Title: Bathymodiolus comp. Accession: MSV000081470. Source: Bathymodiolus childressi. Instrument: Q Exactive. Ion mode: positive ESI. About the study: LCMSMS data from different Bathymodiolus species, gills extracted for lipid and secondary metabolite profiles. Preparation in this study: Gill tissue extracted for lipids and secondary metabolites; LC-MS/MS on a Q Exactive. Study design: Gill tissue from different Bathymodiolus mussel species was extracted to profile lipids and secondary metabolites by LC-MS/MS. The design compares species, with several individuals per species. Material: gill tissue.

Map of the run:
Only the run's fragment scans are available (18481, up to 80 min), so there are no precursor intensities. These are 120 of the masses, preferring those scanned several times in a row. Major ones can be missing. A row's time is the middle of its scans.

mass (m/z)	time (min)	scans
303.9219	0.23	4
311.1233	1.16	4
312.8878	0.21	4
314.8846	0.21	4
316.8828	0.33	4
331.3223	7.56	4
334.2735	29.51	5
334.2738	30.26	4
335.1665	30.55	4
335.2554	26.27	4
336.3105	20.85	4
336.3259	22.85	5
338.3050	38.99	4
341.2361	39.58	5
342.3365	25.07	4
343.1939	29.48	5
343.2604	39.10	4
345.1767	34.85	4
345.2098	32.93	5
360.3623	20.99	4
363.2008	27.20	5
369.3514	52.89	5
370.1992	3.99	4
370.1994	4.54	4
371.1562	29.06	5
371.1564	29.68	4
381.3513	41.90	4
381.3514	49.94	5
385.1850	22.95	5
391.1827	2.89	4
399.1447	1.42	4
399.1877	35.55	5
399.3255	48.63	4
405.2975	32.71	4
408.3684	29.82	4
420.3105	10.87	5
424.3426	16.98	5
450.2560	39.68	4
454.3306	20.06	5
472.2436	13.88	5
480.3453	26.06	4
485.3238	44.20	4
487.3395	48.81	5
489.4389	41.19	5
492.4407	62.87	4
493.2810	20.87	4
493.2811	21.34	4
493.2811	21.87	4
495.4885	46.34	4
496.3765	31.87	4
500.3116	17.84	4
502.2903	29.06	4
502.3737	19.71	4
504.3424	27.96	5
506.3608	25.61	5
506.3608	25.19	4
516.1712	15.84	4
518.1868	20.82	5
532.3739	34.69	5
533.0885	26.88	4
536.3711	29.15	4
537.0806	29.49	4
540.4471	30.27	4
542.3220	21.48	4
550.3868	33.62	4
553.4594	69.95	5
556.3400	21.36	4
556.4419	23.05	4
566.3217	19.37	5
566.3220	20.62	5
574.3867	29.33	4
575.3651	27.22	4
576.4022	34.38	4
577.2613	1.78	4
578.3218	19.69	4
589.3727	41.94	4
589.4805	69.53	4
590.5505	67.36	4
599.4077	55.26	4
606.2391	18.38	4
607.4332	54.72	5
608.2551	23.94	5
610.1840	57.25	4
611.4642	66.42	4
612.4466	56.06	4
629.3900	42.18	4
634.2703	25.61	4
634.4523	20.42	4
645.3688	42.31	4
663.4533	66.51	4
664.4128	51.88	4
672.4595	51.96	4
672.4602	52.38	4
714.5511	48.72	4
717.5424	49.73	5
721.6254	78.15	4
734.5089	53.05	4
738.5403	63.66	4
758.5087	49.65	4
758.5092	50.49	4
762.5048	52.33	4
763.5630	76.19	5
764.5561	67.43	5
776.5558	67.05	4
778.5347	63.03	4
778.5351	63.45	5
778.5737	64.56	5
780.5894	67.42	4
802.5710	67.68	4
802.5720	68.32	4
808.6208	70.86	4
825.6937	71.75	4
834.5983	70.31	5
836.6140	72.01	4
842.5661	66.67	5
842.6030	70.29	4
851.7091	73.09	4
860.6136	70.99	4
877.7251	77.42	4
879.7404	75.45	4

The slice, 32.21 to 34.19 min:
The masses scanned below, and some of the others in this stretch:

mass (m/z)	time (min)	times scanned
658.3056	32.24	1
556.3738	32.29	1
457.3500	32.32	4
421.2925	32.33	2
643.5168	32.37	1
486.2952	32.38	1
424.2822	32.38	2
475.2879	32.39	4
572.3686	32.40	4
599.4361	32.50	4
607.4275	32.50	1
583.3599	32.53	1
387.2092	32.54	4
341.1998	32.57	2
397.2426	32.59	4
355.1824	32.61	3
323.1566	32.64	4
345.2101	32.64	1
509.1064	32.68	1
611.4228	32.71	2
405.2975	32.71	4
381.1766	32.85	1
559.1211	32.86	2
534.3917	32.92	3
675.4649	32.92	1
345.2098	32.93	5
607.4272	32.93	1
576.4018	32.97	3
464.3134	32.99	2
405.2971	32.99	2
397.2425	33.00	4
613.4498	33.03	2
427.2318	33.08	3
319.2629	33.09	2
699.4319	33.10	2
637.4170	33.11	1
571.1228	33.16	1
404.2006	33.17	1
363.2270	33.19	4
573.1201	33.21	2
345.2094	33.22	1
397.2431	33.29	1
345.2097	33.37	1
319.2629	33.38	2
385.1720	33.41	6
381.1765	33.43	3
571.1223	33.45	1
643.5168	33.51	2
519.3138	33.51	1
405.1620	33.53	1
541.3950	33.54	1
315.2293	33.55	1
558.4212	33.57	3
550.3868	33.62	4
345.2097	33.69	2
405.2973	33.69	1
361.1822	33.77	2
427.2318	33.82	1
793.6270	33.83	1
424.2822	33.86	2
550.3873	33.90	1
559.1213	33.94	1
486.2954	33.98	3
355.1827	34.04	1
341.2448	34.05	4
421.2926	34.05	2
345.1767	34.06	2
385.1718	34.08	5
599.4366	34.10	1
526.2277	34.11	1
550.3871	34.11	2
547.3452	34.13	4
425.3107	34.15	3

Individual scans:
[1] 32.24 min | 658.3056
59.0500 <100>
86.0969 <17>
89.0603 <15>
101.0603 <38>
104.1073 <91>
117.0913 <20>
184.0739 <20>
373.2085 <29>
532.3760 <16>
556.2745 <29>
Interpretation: Fragments with one fitting formula: 117.0913 C6H13O2+, 104.1073 C5H14NO+, 101.0603 C5H9O2+, 89.0603 C4H9O2+, 86.0969 C5H12N+. Often a marker: 104.1073 (choline); isomers are possible. No confident formula. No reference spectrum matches.

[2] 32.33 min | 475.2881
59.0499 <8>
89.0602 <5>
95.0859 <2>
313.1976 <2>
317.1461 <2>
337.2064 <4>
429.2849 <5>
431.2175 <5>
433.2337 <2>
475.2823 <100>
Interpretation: Neutral losses: CH2O2 to 429.2849. Fragments with one fitting formula: 95.0859 C7H11+, 89.0602 C4H9O2+, 59.0499 C3H7O+. Often a marker: 89.0602 (polyethylene glycol unit); isomers are possible. No confident formula. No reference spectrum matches.

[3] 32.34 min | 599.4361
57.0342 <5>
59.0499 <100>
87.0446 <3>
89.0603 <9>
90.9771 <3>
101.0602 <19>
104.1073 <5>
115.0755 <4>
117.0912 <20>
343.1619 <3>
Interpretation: [M+H]+ of C30H62O11; a weak lead is CC(O)COC(C)COC(C)COC(C)COC(C)COCC(C)OCC(C)OCC(C)OCC(C)OCC(C)O or something close to it.
Annotated peaks:
- m/z 57.0342 C3H5O+
- m/z 59.0499 C3H7O+
- m/z 89.0603 C4H9O2+
- m/z 101.0602 C5H9O2+
- m/z 117.0912 C6H13O2+

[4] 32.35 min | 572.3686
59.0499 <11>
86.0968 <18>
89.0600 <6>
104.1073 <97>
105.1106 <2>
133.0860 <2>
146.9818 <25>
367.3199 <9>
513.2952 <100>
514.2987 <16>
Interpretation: Ion formula C28H56NNaO7P+; adduct and structure open. Likely class: Glycerophospholipids.
Annotated peaks:
- m/z 59.0499 C3H7O+
- m/z 86.0968 C5H12N+
- m/z 104.1073 C5H14NO+
- m/z 146.9818 C2H5NaO4P+
- m/z 367.3199 C21H44NaO3+

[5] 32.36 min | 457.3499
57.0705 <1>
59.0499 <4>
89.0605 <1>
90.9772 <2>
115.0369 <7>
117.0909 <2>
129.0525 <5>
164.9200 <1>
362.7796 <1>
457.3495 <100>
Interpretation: Tentative composition C24H50NaO6+.
Annotated peaks:
- m/z 57.0705 C4H9+
- m/z 59.0499 C3H7O+
- m/z 115.0369 C3H8NaO3+
- m/z 117.0909 C6H13O2+
- m/z 129.0525 C4H10NaO3+
- m/z 457.3495 C24H50NaO6+ precursor

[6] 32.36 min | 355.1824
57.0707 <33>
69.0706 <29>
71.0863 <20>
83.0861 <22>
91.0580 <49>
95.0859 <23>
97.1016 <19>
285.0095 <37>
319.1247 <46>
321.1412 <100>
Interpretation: Fragments with one fitting formula: 97.1016 C7H13+, 95.0859 C7H11+, 83.0861 C6H11+, 71.0863 C5H11+, 69.0706 C5H9+. No confident formula. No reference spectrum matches.

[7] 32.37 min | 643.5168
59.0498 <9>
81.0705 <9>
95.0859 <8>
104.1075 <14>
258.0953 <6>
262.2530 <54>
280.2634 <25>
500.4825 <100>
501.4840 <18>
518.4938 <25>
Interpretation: Ion formula C36H72N2O5P+; adduct and structure open.

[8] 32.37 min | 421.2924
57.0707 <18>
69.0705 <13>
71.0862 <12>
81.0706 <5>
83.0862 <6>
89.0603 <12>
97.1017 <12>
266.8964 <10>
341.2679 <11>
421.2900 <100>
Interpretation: Fragments with one fitting formula: 97.1017 C7H13+, 89.0603 C4H9O2+, 83.0862 C6H11+, 81.0706 C6H9+, 71.0862 C5H11+, 69.0705 C5H9+. Often a marker: 89.0603 (polyethylene glycol unit); isomers are possible. No confident formula. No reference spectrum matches.

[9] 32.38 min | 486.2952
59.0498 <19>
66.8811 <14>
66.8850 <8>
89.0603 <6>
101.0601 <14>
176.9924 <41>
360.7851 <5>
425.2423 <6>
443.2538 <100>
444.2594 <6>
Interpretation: Likely the lipid LPE O-18:2 (C23H46NO6P, [M+Na]+).
Annotated peaks:
- m/z 59.0498 C3H7O+
- m/z 101.0601 C5H9O2+
- m/z 176.9924 C3H7NaO5P+
- m/z 443.2538 C21H41NaO6P+

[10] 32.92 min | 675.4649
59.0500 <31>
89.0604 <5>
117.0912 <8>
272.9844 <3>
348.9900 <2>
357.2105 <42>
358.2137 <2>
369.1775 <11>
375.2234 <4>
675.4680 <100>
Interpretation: Fragments with one fitting formula: 117.0912 C6H13O2+, 89.0604 C4H9O2+. No confident formula. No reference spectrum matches.

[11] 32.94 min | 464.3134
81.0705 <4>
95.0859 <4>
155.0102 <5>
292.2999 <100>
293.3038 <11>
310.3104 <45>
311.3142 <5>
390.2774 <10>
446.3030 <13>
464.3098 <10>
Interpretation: C23H47NO6P+; most likely C23H46NO6P as [M+H]+. No structure assigned.
Annotated peaks:
- m/z 155.0102 C3H8O5P+
- m/z 292.2999 C20H38N+
- m/z 390.2774 C20H41NO4P+
- m/z 446.3030 C23H45NO5P+
- m/z 464.3098 C23H47NO6P+ precursor
Chance of each structure for C23H46NO6P [M+H]+:
- CCCCCC=CCC=CCCCCCCCCNCCOP(=O)(O)OCC(O)CO (in silico) (13%)
- not listed (87%)

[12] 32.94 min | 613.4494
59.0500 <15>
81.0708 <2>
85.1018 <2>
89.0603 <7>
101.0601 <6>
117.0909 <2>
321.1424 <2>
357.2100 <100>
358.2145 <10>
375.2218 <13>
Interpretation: Fragments with one fitting formula: 101.0601 C5H9O2+, 89.0603 C4H9O2+. No confident formula. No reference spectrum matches.

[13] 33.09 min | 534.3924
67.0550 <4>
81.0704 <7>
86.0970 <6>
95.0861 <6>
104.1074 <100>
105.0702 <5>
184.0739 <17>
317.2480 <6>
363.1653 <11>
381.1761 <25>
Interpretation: Likely the lipid LPC O-20:2 (C28H56NO6P, [M+H]+). This scan alone may not settle the call.
Annotated peaks:
- m/z 67.0550 C5H7+
- m/z 81.0704 C6H9+
- m/z 86.0970 C5H12N+
- m/z 95.0861 C7H11+
- m/z 104.1074 C5H14NO+
- m/z 105.0702 C8H9+
- m/z 184.0739 C5H15NO4P+

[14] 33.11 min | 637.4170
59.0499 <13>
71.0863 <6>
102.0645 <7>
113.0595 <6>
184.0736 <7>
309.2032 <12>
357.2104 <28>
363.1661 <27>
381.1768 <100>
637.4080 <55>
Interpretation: Fragments with one fitting formula: 71.0863 C5H11+, 59.0499 C3H7O+. No confident formula. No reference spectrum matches.

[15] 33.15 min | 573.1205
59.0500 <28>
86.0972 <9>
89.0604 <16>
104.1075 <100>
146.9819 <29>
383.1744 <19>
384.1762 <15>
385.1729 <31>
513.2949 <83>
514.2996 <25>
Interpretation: Fragments with one fitting formula: 104.1075 C5H14NO+, 89.0604 C4H9O2+, 86.0972 C5H12N+. Often a marker: 104.1075 (choline), 89.0604 (polyethylene glycol unit); isomers are possible. No confident formula. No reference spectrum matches.

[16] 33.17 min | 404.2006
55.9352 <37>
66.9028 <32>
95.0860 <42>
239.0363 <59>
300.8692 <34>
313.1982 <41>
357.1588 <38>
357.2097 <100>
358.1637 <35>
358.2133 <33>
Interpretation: Fragments with one fitting formula: 95.0860 C7H11+. No confident formula. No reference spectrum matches.

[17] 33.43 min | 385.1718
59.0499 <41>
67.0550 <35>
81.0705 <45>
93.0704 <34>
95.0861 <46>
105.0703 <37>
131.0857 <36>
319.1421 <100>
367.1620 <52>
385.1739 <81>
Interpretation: Neutral losses: H2O to 367.1620. Formula candidates: C16H25N4O7+ 0.59. The first would be C16H24N4O7 as [M+H]+. Assuming C16H25N4O7+: fragments: 367.1620 C16H23N4O6+, 319.1421 C15H19N4O4+, 131.0857 C10H11+, 105.0703 C8H9+, 95.0861 C7H11+, 93.0704 C7H9+, 81.0705 C6H9+, 67.0550 C5H7+, 59.0499 C3H7O+. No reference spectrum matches.

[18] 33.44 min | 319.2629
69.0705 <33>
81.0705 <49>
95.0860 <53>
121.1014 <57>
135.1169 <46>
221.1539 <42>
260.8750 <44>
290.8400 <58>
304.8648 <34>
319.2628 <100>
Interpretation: Ion formula C21H35O2+; adduct and structure open.
Annotated peaks:
- m/z 69.0705 C5H9+
- m/z 81.0705 C6H9+
- m/z 95.0860 C7H11+
- m/z 121.1014 C9H13+
- m/z 135.1169 C10H15+
- m/z 221.1539 C14H21O2+
- m/z 319.2628 C21H35O2+ precursor

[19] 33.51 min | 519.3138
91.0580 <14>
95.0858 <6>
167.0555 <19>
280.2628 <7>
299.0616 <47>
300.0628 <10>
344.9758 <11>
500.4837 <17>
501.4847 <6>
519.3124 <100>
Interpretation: Reads as siloxane background ion. This scan alone may not settle the call.

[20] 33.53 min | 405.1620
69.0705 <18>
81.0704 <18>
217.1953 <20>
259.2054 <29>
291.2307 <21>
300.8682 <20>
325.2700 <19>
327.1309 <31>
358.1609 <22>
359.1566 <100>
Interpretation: Neutral losses: CH2O2 to 359.1566. Fragments with one fitting formula: 81.0704 C6H9+, 69.0705 C5H9+. No confident formula. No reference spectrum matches.

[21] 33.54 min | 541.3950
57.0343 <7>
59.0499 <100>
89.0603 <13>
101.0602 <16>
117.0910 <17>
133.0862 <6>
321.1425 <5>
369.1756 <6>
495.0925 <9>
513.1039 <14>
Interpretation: [M+H]+ of C27H56O10; best candidate, uncertain: PPG (9), CC(O)COC(C)COC(C)COC(C)COC(C)COC(C)COC(C)COC(C)COC(C)CO.
Annotated peaks:
- m/z 57.0343 C3H5O+
- m/z 59.0499 C3H7O+
- m/z 89.0603 C4H9O2+
- m/z 101.0602 C5H9O2+
- m/z 117.0910 C6H13O2+
- m/z 133.0862 C6H13O3+
Chance of each structure for C27H56O10 [M+H]+:
- PPG (9), CC(O)COC(C)COC(C)COC(C)COC(C)COC(C)COC(C)COC(C)COC(C)CO (60%)
- not listed (40%)

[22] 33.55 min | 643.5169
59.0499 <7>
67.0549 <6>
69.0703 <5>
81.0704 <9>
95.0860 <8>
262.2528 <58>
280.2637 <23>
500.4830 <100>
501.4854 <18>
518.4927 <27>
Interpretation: [M+H]+ of C36H71N2O5P; a weak lead is CCCCCCCCCC=CCCC=CC(O)C(COP(=O)(O)CCN)NC(=O)CCCCCCCCCCCCCCC or something close to it.
Annotated peaks:
- m/z 59.0499 C3H7O+
- m/z 67.0549 C5H7+
- m/z 69.0703 C5H9+
- m/z 81.0704 C6H9+
- m/z 95.0860 C7H11+
- m/z 280.2637 C18H34NO+
- m/z 500.4830 C34H62NO+
Chance of each structure for C36H71N2O5P [M+H]+:
- CCCCCCCCCC=CCCC=CC(O)C(COP(=O)(O)CCN)NC(=O)CCCCCCCCCCCCCCC (38%)
- not listed (62%)

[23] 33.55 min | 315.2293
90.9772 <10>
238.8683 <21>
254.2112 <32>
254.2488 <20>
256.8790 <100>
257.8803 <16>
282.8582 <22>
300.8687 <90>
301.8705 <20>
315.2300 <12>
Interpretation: Ion formula C19H32NaO2+; adduct and structure open. Another ion of the same compound would help confirm this. Much of the strong signal is not assigned to this ion.

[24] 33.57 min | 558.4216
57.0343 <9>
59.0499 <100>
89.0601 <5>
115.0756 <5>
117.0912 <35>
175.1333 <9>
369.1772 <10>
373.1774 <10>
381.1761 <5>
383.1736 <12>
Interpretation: [M+NH4]+ of C27H56O10; best candidate, uncertain: PPG (9), CC(O)COC(C)COC(C)COC(C)COC(C)COC(C)COC(C)COC(C)COC(C)CO.
Annotated peaks:
- m/z 57.0343 C3H5O+
- m/z 59.0499 C3H7O+
- m/z 89.0601 C4H9O2+
- m/z 115.0756 C6H11O2+
- m/z 117.0912 C6H13O2+
- m/z 175.1333 C9H19O3+
Chance of each structure for C27H56O10 [M+NH4]+:
- PPG (9), CC(O)COC(C)COC(C)COC(C)COC(C)COC(C)COC(C)COC(C)COC(C)CO (56%)
- not listed (44%)

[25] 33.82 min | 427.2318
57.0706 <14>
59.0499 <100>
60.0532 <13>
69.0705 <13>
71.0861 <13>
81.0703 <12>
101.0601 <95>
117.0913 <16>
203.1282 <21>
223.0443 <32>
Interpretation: Fragments with one fitting formula: 117.0913 C6H13O2+, 101.0601 C5H9O2+, 81.0703 C6H9+, 71.0861 C5H11+, 69.0705 C5H9+, 57.0706 C4H9+. No confident formula. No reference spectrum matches.

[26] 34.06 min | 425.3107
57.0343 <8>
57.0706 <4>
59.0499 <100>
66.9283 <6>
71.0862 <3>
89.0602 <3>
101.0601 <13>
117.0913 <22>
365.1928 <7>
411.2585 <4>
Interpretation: Likely PPG (7), CC(O)COC(C)COC(C)COC(C)COC(C)COC(C)COC(C)CO (C21H44O8, [M+H]+).
Annotated peaks:
- m/z 57.0343 C3H5O+
- m/z 57.0706 C4H9+
- m/z 59.0499 C3H7O+
- m/z 101.0601 C5H9O2+
- m/z 117.0913 C6H13O2+
Chance of each structure for C21H44O8 [M+H]+:
- PPG (7), CC(O)COC(C)COC(C)COC(C)COC(C)COC(C)COC(C)CO (71%)
- not listed (29%)

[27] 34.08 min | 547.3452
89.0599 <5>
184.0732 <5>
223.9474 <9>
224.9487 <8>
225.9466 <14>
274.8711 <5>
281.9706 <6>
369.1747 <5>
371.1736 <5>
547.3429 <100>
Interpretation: Fragments with one fitting formula: 89.0599 C4H9O2+. Often a marker: 89.0599 (polyethylene glycol unit); isomers are possible. No confident formula. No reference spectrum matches.

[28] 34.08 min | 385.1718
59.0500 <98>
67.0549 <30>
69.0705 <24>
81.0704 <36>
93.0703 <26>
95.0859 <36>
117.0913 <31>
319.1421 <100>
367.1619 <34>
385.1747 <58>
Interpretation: Neutral losses: H2O to 367.1619. Fragments with one fitting formula: 117.0913 C6H13O2+, 95.0859 C7H11+, 93.0703 C7H9+, 81.0704 C6H9+, 69.0705 C5H9+, 67.0549 C5H7+. No confident formula. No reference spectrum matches.

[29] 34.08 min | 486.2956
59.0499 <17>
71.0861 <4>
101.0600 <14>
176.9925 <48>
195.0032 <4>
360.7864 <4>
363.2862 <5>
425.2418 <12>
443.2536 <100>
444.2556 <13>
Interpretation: Likely the lipid LPE O-18:2 (C23H46NO6P, [M+Na]+).
Annotated peaks:
- m/z 59.0499 C3H7O+
- m/z 101.0600 C5H9O2+
- m/z 176.9925 C3H7NaO5P+
- m/z 195.0032 C3H9NaO6P+
- m/z 443.2536 C21H41NaO6P+

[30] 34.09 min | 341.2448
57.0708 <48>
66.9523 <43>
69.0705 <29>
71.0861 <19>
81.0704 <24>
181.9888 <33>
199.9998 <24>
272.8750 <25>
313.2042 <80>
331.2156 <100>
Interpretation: Tentative composition C21H34NaO2+. Another ion of the same compound would help confirm this.

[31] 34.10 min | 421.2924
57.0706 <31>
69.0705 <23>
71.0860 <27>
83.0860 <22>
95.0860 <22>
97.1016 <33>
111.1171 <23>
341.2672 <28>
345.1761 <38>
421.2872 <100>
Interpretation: Fragments with one fitting formula: 111.1171 C8H15+, 97.1016 C7H13+, 95.0860 C7H11+, 83.0860 C6H11+, 71.0860 C5H11+, 69.0705 C5H9+, 57.0706 C4H9+. No confident formula. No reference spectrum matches.

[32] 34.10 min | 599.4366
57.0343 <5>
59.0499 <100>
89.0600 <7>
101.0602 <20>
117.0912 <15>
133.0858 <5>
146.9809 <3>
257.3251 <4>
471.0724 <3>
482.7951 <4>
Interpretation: [M+H]+ of C30H62O11; a weak lead is CC(O)COC(C)COC(C)COC(C)COC(C)COCC(C)OCC(C)OCC(C)OCC(C)OCC(C)O or something close to it.
Annotated peaks:
- m/z 57.0343 C3H5O+
- m/z 59.0499 C3H7O+
- m/z 89.0600 C4H9O2+
- m/z 101.0602 C5H9O2+
- m/z 117.0912 C6H13O2+
- m/z 133.0858 C6H13O3+

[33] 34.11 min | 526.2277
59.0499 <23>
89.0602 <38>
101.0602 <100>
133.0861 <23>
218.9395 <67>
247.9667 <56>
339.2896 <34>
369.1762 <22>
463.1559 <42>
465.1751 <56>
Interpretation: Fragments with one fitting formula: 133.0861 C6H13O3+, 101.0602 C5H9O2+, 89.0602 C4H9O2+. Often a marker: 133.0861 (polyethylene glycol unit), 89.0602 (polyethylene glycol unit); isomers are possible. No confident formula. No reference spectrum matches.

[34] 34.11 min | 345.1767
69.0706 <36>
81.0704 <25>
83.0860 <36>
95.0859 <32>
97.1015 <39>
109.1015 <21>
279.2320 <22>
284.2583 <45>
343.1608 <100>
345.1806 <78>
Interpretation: Fragments with one fitting formula: 109.1015 C8H13+, 97.1015 C7H13+, 95.0859 C7H11+, 83.0860 C6H11+, 81.0704 C6H9+, 69.0706 C5H9+. No confident formula. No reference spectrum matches.

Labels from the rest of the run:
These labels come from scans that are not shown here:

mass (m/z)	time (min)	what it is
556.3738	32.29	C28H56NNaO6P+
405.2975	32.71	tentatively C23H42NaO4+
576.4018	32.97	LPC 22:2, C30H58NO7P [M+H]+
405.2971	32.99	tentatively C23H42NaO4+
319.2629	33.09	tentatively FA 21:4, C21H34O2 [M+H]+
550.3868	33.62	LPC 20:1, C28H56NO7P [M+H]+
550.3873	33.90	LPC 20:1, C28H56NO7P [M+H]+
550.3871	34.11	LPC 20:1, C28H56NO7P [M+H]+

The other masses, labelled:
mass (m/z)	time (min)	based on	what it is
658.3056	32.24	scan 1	unlabelled
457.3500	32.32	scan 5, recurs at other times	tentatively C24H50NaO6+ (perhaps background, or a peak's tail)
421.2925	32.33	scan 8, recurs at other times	unlabelled (perhaps background, or a peak's tail)
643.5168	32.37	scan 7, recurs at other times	probably C36H72N2O5P+ (perhaps background, or a peak's tail)
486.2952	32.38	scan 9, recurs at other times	likely LPE O-18:2, C23H46NO6P [M+Na]+ (perhaps background, or a peak's tail)
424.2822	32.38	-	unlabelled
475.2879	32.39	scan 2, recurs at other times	unlabelled (perhaps background, or a peak's tail)
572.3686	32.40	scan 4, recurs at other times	C28H56NNaO7P+ (perhaps background, or a peak's tail)
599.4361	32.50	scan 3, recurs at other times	tentatively CC(O)COC(C)COC(C)COC(C)COC(C)COCC(C)OCC(C)OCC(C)OCC(C)OCC(C)O or an isomer, C30H62O11 [M+H]+, usually a lab contaminant (perhaps background, or a peak's tail)
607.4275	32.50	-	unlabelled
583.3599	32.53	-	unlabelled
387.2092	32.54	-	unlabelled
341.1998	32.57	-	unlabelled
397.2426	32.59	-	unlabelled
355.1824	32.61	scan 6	unlabelled
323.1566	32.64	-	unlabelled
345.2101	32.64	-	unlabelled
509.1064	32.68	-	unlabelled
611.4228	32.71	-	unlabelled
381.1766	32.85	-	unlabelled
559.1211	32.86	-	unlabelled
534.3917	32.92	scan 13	likely LPC O-20:2, C28H56NO6P [M+H]+
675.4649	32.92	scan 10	unlabelled
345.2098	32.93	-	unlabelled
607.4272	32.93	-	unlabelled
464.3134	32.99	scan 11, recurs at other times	probably C23H46NO6P [M+H]+ (perhaps background, or a peak's tail)
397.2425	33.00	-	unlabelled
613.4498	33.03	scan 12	unlabelled
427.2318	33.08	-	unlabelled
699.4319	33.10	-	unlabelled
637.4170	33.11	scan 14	unlabelled
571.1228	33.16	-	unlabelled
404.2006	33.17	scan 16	unlabelled
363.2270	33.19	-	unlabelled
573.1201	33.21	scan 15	unlabelled
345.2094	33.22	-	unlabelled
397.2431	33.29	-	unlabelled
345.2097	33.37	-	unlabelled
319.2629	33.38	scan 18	C21H35O2+
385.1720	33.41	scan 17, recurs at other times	unlabelled (perhaps background, or a peak's tail)
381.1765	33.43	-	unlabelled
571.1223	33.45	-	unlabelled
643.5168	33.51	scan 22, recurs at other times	tentatively CCCCCCCCCC=CCCC=CC(O)C(COP(=O)(O)CCN)NC(=O)CCCCCCCCCCCCCCC or an isomer, C36H71N2O5P [M+H]+ (perhaps background, or a peak's tail)
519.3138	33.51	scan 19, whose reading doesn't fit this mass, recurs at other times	unlabelled (perhaps background, or a peak's tail)
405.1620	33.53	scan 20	unlabelled
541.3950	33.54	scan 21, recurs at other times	tentatively PPG (9), C27H56O10 [M+H]+, usually a lab contaminant (perhaps background, or a peak's tail)
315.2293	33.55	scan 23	probably C19H32NaO2+ (the spectrum may be mixed)
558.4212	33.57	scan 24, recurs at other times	tentatively PPG (9), C27H56O10 [M+NH4]+, usually a lab contaminant (perhaps background, or a peak's tail)
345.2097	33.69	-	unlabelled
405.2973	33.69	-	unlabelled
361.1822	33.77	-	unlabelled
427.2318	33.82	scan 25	unlabelled
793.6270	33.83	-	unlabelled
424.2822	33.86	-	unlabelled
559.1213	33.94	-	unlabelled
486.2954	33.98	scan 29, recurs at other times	likely LPE O-18:2, C23H46NO6P [M+Na]+ (perhaps background, or a peak's tail)
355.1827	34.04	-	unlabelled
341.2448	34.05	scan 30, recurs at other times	tentatively C21H34NaO2+ (perhaps background, or a peak's tail)
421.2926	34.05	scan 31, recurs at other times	unlabelled (perhaps background, or a peak's tail)
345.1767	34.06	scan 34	unlabelled
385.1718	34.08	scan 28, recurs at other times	unlabelled (perhaps background, or a peak's tail)
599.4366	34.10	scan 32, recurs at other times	tentatively CC(O)COC(C)COC(C)COC(C)COC(C)COCC(C)OCC(C)OCC(C)OCC(C)OCC(C)O or an isomer, C30H62O11 [M+H]+, usually a lab contaminant (perhaps background, or a peak's tail)
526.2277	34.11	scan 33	unlabelled
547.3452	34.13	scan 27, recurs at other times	unlabelled (perhaps background, or a peak's tail)
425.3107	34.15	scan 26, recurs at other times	likely PPG (7), C21H44O8 [M+H]+, usually a lab contaminant (perhaps background, or a peak's tail)